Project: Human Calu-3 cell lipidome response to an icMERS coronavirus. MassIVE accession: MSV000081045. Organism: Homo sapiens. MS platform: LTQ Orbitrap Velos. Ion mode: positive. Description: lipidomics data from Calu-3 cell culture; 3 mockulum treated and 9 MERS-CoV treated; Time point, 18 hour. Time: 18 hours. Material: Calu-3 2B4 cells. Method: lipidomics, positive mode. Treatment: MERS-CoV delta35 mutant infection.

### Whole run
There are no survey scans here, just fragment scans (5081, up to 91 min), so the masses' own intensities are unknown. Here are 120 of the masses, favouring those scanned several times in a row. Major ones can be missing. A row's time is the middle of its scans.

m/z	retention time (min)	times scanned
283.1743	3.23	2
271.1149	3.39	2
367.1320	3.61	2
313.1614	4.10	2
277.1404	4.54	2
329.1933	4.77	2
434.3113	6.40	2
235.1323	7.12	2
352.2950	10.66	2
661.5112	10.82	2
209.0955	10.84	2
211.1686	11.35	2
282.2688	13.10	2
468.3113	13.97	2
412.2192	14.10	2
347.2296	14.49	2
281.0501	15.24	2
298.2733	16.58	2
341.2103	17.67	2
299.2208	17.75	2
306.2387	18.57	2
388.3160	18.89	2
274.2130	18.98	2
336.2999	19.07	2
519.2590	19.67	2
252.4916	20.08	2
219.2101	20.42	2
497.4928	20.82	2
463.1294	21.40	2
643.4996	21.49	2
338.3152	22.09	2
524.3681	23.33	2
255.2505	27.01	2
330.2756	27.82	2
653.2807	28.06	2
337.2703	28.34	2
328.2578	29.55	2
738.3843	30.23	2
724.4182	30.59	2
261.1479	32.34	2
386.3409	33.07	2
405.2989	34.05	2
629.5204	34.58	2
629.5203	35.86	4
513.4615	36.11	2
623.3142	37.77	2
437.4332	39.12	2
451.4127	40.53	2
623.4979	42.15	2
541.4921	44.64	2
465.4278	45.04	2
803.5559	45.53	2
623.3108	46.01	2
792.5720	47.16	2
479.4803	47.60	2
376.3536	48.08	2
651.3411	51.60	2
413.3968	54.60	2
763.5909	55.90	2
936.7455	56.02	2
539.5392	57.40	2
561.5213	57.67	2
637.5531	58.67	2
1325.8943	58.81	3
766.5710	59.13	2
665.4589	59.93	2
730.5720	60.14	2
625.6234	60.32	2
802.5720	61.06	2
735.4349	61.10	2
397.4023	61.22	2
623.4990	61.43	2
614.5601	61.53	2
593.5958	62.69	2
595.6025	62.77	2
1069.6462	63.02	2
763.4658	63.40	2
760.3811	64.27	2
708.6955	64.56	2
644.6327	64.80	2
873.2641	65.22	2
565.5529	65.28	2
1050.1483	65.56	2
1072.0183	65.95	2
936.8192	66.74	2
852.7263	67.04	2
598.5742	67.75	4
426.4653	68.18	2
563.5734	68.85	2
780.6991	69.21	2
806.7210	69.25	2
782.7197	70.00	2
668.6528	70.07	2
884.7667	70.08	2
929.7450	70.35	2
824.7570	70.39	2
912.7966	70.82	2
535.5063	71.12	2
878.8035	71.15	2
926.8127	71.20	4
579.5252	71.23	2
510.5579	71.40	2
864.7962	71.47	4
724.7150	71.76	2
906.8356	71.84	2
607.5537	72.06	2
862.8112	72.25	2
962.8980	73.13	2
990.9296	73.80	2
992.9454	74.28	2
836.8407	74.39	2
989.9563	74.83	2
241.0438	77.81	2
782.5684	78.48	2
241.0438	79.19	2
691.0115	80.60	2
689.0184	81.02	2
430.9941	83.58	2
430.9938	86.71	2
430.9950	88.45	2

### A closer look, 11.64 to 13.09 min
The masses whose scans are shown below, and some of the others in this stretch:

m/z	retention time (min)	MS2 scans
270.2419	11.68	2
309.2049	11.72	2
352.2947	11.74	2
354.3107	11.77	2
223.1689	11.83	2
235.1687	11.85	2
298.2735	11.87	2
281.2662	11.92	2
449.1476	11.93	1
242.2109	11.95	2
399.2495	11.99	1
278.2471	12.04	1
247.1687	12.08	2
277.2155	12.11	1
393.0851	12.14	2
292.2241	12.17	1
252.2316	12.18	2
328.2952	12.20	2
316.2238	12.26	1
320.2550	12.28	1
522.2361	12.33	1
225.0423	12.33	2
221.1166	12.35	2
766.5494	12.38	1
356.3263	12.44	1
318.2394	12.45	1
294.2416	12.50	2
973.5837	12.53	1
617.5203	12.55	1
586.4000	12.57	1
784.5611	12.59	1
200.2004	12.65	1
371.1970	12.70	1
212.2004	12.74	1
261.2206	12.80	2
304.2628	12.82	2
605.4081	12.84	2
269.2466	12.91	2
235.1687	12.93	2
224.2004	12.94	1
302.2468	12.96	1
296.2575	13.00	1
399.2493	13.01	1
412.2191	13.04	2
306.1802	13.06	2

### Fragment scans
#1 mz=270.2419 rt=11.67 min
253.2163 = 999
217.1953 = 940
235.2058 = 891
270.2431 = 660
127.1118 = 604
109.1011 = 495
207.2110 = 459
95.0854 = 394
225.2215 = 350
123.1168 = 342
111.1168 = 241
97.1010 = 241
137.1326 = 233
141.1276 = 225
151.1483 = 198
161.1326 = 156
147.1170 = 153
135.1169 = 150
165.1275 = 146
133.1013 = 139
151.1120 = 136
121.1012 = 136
Composition C16H32NO2+; not identified further.
Assigned peaks:
  95.0854 C7H11+ (C9H21NO2 lost)
  97.1010 C7H13+ (C9H19NO2 lost)
  109.1011 C8H13+ (C8H19NO2 lost)
  111.1168 C8H15+ (C8H17NO2 lost)
  121.1012 C9H13+
  123.1168 C9H15+ (C7H17NO2 lost)
  127.1118 C8H15O+ (C8H17NO lost)
  133.1013 C10H13+
  135.1169 C10H15+
  137.1326 C10H17+ (C6H15NO2 lost)
  141.1276 C9H17O+ (C7H15NO lost)
  147.1170 C11H15+
  151.1483 C11H19+ (C5H13NO2 lost)
  207.2110 C15H27+ (CH5NO2 lost)
  217.1953 C16H25+ (2 H2O + NH3 lost)
  225.2215 C15H29O+ (CH3NO lost)
  235.2058 C16H27O+ (H2O + NH3 lost)
  253.2163 C16H29O2+ (NH3 lost)
  270.2431 C16H32NO2+ precursor

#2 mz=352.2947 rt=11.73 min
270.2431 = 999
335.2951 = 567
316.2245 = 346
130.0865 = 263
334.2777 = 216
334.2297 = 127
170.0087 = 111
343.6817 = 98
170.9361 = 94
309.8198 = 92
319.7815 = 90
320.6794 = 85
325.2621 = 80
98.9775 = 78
Best ion formula, uncertain: C20H38N3O2+. This scan alone may not settle the call.

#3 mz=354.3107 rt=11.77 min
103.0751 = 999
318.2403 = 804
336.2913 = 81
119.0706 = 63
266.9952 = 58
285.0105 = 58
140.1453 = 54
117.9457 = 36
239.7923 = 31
Likely siloxane background ion. This scan alone may not settle the call.

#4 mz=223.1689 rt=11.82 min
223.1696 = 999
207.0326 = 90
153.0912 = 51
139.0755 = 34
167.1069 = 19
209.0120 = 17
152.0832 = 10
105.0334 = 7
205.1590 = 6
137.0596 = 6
Likely siloxane background ion.

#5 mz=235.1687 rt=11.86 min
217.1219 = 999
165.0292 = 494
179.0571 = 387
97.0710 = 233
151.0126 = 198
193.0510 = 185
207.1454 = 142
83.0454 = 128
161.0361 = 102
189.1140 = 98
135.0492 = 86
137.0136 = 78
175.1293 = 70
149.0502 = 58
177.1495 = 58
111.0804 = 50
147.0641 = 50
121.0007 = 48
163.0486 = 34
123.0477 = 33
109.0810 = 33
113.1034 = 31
Composition C15H23O2+; not identified further. This scan alone may not settle the call. Some main peaks are unassigned, so the spectrum may be mixed.

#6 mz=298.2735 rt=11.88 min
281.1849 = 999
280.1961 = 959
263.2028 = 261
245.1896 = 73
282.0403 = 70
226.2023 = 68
Best ion formula, uncertain: C18H36NO2+. This scan alone may not settle the call. Some main peaks are unassigned, so the spectrum may be mixed.

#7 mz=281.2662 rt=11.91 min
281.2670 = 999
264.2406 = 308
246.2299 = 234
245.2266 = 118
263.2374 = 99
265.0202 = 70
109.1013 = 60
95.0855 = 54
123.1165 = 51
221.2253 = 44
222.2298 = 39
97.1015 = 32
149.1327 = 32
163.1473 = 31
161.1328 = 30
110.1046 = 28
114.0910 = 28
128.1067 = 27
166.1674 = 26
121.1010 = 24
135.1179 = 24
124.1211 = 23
Composition C18H34NO+; not identified further. The selected precursor is its M+1 isotope peak.

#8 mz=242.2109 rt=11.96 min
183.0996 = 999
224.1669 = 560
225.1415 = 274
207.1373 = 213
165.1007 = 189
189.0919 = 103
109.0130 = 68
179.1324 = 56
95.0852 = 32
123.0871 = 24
Best ion formula, uncertain: C14H28NO2+. This scan alone may not settle the call. Some main peaks are unassigned, so the spectrum may be mixed.

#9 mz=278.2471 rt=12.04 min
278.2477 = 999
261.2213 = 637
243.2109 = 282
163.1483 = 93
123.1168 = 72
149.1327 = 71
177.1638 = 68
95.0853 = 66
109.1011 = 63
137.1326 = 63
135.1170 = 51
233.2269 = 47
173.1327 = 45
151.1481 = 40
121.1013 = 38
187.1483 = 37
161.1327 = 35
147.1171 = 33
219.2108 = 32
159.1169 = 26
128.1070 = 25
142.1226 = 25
Composition C18H32NO+; not identified further.
Assigned peaks:
  95.0853 C7H11+ (C11H21NO lost)
  109.1011 C8H13+ (C10H19NO lost)
  121.1013 C9H13+ (C9H19NO lost)
  123.1168 C9H15+ (C9H17NO lost)
  135.1170 C10H15+ (C8H17NO lost)
  137.1326 C10H17+ (C8H15NO lost)
  147.1171 C11H15+ (C7H17NO lost)
  149.1327 C11H17+ (C7H15NO lost)
  151.1481 C11H19+ (C7H13NO lost)
  161.1327 C12H17+ (C6H15NO lost)
  163.1483 C12H19+ (C6H13NO lost)
  177.1638 C13H21+ (C5H11NO lost)
  219.2108 C16H27+ (C2H5NO lost)
  233.2269 C17H29+ (CH3NO lost)
  243.2109 C18H27+ (H2O + NH3 lost)
  261.2213 C18H29O+ (NH3 lost)
  278.2477 C18H32NO+ precursor

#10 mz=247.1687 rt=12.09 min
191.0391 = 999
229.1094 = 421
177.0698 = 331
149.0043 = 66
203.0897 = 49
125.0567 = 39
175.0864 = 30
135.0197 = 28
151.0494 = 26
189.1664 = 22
Composition C16H23O2+; not identified further. This scan alone may not settle the call. Some main peaks are unassigned, so the spectrum may be mixed.

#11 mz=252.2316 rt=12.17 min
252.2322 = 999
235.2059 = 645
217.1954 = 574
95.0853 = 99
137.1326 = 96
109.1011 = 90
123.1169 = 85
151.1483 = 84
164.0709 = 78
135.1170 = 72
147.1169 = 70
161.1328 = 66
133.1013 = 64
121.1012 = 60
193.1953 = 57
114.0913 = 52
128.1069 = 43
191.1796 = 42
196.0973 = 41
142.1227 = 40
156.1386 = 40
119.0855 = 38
Composition C16H30NO+; not identified further.
Assigned peaks:
  95.0853 C7H11+ (C9H19NO lost)
  109.1011 C8H13+ (C8H17NO lost)
  114.0913 C6H12NO+ (C10H18 lost)
  119.0855 C9H11+
  121.1012 C9H13+ (C7H17NO lost)
  123.1169 C9H15+ (C7H15NO lost)
  128.1069 C7H14NO+ (C9H16 lost)
  133.1013 C10H13+
  135.1170 C10H15+ (C6H15NO lost)
  137.1326 C10H17+ (C6H13NO lost)
  142.1227 C8H16NO+ (C8H14 lost)
  151.1483 C11H19+ (C5H11NO lost)
  156.1386 C9H18NO+ (C7H12 lost)
  191.1796 C14H23+ (C2H7NO lost)
  193.1953 C14H25+ (C2H5NO lost)
  217.1954 C16H25+ (H2O + NH3 lost)
  235.2059 C16H27O+ (NH3 lost)
  252.2322 C16H30NO+ precursor

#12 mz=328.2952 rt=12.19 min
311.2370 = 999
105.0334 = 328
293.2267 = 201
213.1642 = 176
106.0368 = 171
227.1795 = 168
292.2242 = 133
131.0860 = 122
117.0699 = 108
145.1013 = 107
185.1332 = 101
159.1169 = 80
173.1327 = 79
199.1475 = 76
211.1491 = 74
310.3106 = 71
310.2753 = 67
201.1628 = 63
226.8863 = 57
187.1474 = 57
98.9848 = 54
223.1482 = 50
Best ion formula, uncertain: C18H38N3O2+. This scan alone may not settle the call.

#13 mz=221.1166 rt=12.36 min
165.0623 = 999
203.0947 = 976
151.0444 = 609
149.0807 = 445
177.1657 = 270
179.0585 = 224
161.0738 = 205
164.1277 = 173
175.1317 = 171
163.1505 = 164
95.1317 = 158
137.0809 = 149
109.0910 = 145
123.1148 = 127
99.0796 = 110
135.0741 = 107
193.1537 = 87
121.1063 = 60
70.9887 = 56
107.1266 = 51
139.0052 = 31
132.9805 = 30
Best ion formula, uncertain: C13H17O3+. This scan alone may not settle the call. Some main peaks are unassigned, so the spectrum may be mixed.

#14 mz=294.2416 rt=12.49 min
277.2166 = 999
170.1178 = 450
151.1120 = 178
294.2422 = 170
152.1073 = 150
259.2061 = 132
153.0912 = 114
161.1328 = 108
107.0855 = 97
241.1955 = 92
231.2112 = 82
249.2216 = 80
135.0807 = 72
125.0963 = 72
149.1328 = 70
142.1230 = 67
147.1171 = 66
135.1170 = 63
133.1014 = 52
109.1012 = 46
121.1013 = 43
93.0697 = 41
Composition C18H32NO2+; not identified further. Class: Fatty Acyls.
Assigned peaks:
  93.0697 C7H9+
  107.0855 C8H11+ (C10H21NO2 lost)
  109.1012 C8H13+ (C10H19NO2 lost)
  121.1013 C9H13+ (C9H19NO2 lost)
  125.0963 C8H13O+ (C10H19NO lost)
  133.1014 C10H13+ (C8H19NO2 lost)
  135.0807 C9H11O+ (C9H21NO lost)
  135.1170 C10H15+ (C8H17NO2 lost)
  142.1230 C8H16NO+ (C10H16O lost)
  147.1171 C11H15+ (C7H17NO2 lost)
  149.1328 C11H17+ (C7H15NO2 lost)
  151.1120 C10H15O+ (C8H17NO lost)
  152.1073 C9H14NO+ (C9H18O lost)
  153.0912 C9H13O2+ (C9H19N lost)
  161.1328 C12H17+ (C6H15NO2 lost)
  170.1178 C9H16NO2+ (C9H16 lost)
  231.2112 C17H27+ (CH5NO2 lost)
  241.1955 C18H25+ (2 H2O + NH3 lost)
  249.2216 C17H29O+ (CH3NO lost)
  259.2061 C18H27O+ (H2O + NH3 lost)
  277.2166 C18H29O2+ (NH3 lost)
  294.2422 C18H32NO2+ precursor

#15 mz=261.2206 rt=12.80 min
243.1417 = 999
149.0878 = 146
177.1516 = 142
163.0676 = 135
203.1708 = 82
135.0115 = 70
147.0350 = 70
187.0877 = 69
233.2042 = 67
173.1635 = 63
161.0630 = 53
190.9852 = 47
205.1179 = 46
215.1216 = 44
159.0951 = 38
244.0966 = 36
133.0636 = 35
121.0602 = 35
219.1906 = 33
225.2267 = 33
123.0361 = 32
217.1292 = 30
Composition C18H29O+; not identified further. This scan alone may not settle the call. Some main peaks are unassigned, so the spectrum may be mixed.

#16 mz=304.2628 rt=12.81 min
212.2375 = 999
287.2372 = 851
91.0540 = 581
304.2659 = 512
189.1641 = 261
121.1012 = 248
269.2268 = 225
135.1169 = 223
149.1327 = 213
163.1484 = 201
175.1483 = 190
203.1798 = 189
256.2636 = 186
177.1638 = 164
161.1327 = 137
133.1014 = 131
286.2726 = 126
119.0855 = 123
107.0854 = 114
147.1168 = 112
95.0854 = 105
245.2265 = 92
C20H34NO+; most likely C20H33NO as [M+H]+. No structure assigned.
Assigned peaks:
  91.0540 C7H7+
  95.0854 C7H11+
  107.0854 C8H11+ (C12H23NO lost)
  119.0855 C9H11+ (C11H23NO lost)
  121.1012 C9H13+ (C11H21NO lost)
  133.1014 C10H13+ (C10H21NO lost)
  135.1169 C10H15+ (C10H19NO lost)
  147.1168 C11H15+ (C9H19NO lost)
  149.1327 C11H17+ (C9H17NO lost)
  161.1327 C12H17+ (C8H17NO lost)
  163.1484 C12H19+ (C8H15NO lost)
  175.1483 C13H19+ (C7H15NO lost)
  177.1638 C13H21+ (C7H13NO lost)
  189.1641 C14H21+ (C6H13NO lost)
  203.1798 C15H23+ (C5H11NO lost)
  212.2375 C14H30N+ (C6H4O lost)
  245.2265 C18H29+ (C2H5NO lost)
  269.2268 C20H29+ (H2O + NH3 lost)
  287.2372 C20H31O+ (NH3 lost)
  304.2659 C20H34NO+ precursor

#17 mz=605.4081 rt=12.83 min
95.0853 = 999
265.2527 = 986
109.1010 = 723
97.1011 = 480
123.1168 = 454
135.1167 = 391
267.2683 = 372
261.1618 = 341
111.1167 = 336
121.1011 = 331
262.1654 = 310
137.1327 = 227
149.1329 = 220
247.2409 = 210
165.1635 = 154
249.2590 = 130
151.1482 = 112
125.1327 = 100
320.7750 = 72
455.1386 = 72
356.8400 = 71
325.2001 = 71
Fragments with one fitting formula: 165.1635 C12H21+, 151.1482 C11H19+, 149.1329 C11H17+, 137.1327 C10H17+, 135.1167 C10H15+, 125.1327 C9H17+, 123.1168 C9H15+, 121.1011 C9H13+, 111.1167 C8H15+, 109.1010 C8H13+, 97.1011 C7H13+, 95.0853 C7H11+.

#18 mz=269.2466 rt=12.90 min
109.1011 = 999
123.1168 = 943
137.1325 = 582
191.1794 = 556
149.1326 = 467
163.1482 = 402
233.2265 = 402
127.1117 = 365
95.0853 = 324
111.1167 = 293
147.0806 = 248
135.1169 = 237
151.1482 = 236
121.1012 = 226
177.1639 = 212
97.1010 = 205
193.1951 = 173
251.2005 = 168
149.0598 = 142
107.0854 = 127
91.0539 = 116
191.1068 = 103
Composition C17H33O2+; not identified further.
Assigned peaks:
  91.0539 C7H7+
  95.0853 C7H11+ (C10H22O2 lost)
  97.1010 C7H13+ (C10H20O2 lost)
  107.0854 C8H11+
  109.1011 C8H13+ (C9H20O2 lost)
  111.1167 C8H15+ (C9H18O2 lost)
  121.1012 C9H13+
  123.1168 C9H15+ (C8H18O2 lost)
  127.1117 C8H15O+ (C9H18O lost)
  135.1169 C10H15+
  137.1325 C10H17+ (C7H16O2 lost)
  151.1482 C11H19+ (C6H14O2 lost)
  191.1794 C14H23+
  193.1951 C14H25+ (C3H8O2 lost)
  233.2265 C17H29+ (2 H2O lost)

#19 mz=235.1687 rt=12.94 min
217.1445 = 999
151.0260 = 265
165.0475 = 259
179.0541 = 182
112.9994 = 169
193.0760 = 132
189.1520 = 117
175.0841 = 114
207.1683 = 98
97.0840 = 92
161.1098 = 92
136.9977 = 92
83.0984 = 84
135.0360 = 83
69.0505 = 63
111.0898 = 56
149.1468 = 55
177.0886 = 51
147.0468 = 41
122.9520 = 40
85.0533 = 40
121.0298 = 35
Composition C15H23O2+; not identified further. This scan alone may not settle the call. Some main peaks are unassigned, so the spectrum may be mixed.

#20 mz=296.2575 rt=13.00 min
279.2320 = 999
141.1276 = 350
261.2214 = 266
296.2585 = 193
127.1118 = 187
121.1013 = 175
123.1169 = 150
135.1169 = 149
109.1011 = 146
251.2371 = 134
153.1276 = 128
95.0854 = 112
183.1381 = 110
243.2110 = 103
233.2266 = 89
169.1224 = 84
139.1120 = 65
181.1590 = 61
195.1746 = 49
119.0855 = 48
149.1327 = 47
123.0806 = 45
Composition C18H34NO2+; not identified further.
Assigned peaks:
  95.0854 C7H11+
  109.1011 C8H13+ (C10H21NO2 lost)
  119.0855 C9H11+
  121.1013 C9H13+ (C9H21NO2 lost)
  123.0806 C8H11O+ (C10H23NO lost)
  123.1169 C9H15+ (C9H19NO2 lost)
  127.1118 C8H15O+ (C10H19NO lost)
  135.1169 C10H15+ (C8H19NO2 lost)
  139.1120 C9H15O+ (C9H19NO lost)
  141.1276 C9H17O+ (C9H17NO lost)
  149.1327 C11H17+ (C7H17NO2 lost)
  153.1276 C10H17O+ (C8H17NO lost)
  169.1224 C10H17O2+ (C8H17N lost)
  181.1590 C12H21O+ (C6H13NO lost)
  183.1381 C11H19O2+ (C7H15N lost)
  195.1746 C13H23O+ (C5H11NO lost)
  233.2266 C17H29+ (CH5NO2 lost)
  243.2110 C18H27+ (2 H2O + NH3 lost)
  251.2371 C17H31O+ (CH3NO lost)
  261.2214 C18H29O+ (H2O + NH3 lost)
  279.2320 C18H31O2+ (NH3 lost)
  296.2585 C18H34NO2+ precursor

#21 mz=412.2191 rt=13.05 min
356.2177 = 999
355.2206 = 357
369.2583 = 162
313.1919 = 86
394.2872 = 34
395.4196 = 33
Best ion formula, uncertain: C21H31N3NaO4+. This ion alone may not settle the call.

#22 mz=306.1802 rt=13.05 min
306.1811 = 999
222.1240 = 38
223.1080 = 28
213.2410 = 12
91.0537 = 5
C16H24N3O3+; most likely C16H23N3O3 as [M+H]+. No structure assigned.
Assigned peaks:
  91.0537 C7H7+
  222.1240 C11H16N3O2+ (C5H8O lost)
  223.1080 C11H15N2O3+ (C5H9N lost)
  306.1811 C16H24N3O3+ precursor

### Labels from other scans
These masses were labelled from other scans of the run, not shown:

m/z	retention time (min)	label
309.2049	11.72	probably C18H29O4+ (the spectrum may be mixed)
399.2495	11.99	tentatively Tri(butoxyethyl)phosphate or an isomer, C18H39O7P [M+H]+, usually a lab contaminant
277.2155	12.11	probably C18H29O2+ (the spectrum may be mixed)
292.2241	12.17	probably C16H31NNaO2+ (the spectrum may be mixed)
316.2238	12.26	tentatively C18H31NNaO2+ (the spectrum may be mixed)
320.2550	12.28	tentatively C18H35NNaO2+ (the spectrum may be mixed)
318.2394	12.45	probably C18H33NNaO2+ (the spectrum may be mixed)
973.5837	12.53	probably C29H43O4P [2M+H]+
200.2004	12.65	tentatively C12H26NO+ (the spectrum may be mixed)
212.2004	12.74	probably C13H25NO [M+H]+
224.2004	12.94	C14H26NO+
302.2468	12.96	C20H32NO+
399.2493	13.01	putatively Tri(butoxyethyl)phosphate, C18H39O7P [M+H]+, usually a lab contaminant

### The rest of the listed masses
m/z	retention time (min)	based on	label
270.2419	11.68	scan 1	C16H32NO2+
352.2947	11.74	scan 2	tentatively C20H38N3O2+
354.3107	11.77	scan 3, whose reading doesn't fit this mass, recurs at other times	no label (perhaps background, or a peak's tail)
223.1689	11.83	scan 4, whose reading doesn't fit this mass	no label
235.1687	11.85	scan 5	probably C15H23O2+ (the spectrum may be mixed)
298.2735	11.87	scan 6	tentatively C18H36NO2+ (the spectrum may be mixed)
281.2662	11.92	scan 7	perhaps an isotope peak of C18H34NO+
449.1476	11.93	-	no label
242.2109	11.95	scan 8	tentatively C14H28NO2+ (the spectrum may be mixed)
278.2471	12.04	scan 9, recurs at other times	C18H32NO+ (perhaps background, or a peak's tail)
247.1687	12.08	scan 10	probably C16H23O2+ (the spectrum may be mixed)
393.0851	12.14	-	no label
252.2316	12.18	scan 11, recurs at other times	C16H30NO+ (perhaps background, or a peak's tail)
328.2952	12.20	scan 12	tentatively C18H38N3O2+
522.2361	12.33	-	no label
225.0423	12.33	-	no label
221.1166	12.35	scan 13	tentatively C13H17O3+ (the spectrum may be mixed)
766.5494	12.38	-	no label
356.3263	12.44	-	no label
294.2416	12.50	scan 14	C18H32NO2+
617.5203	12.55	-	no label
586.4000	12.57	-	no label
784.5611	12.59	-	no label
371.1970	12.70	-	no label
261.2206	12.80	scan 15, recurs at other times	probably C18H29O+ (the spectrum may be mixed) (perhaps background, or a peak's tail)
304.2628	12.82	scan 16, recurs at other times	probably C20H33NO [M+H]+ (perhaps background, or a peak's tail)
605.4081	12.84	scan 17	no label
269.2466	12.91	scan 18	C17H33O2+
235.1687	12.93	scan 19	probably C15H23O2+ (the spectrum may be mixed)
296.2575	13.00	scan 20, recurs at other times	C18H34NO2+ (perhaps background, or a peak's tail)
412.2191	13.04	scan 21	tentatively C21H31N3NaO4+
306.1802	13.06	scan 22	probably C16H23N3O3 [M+H]+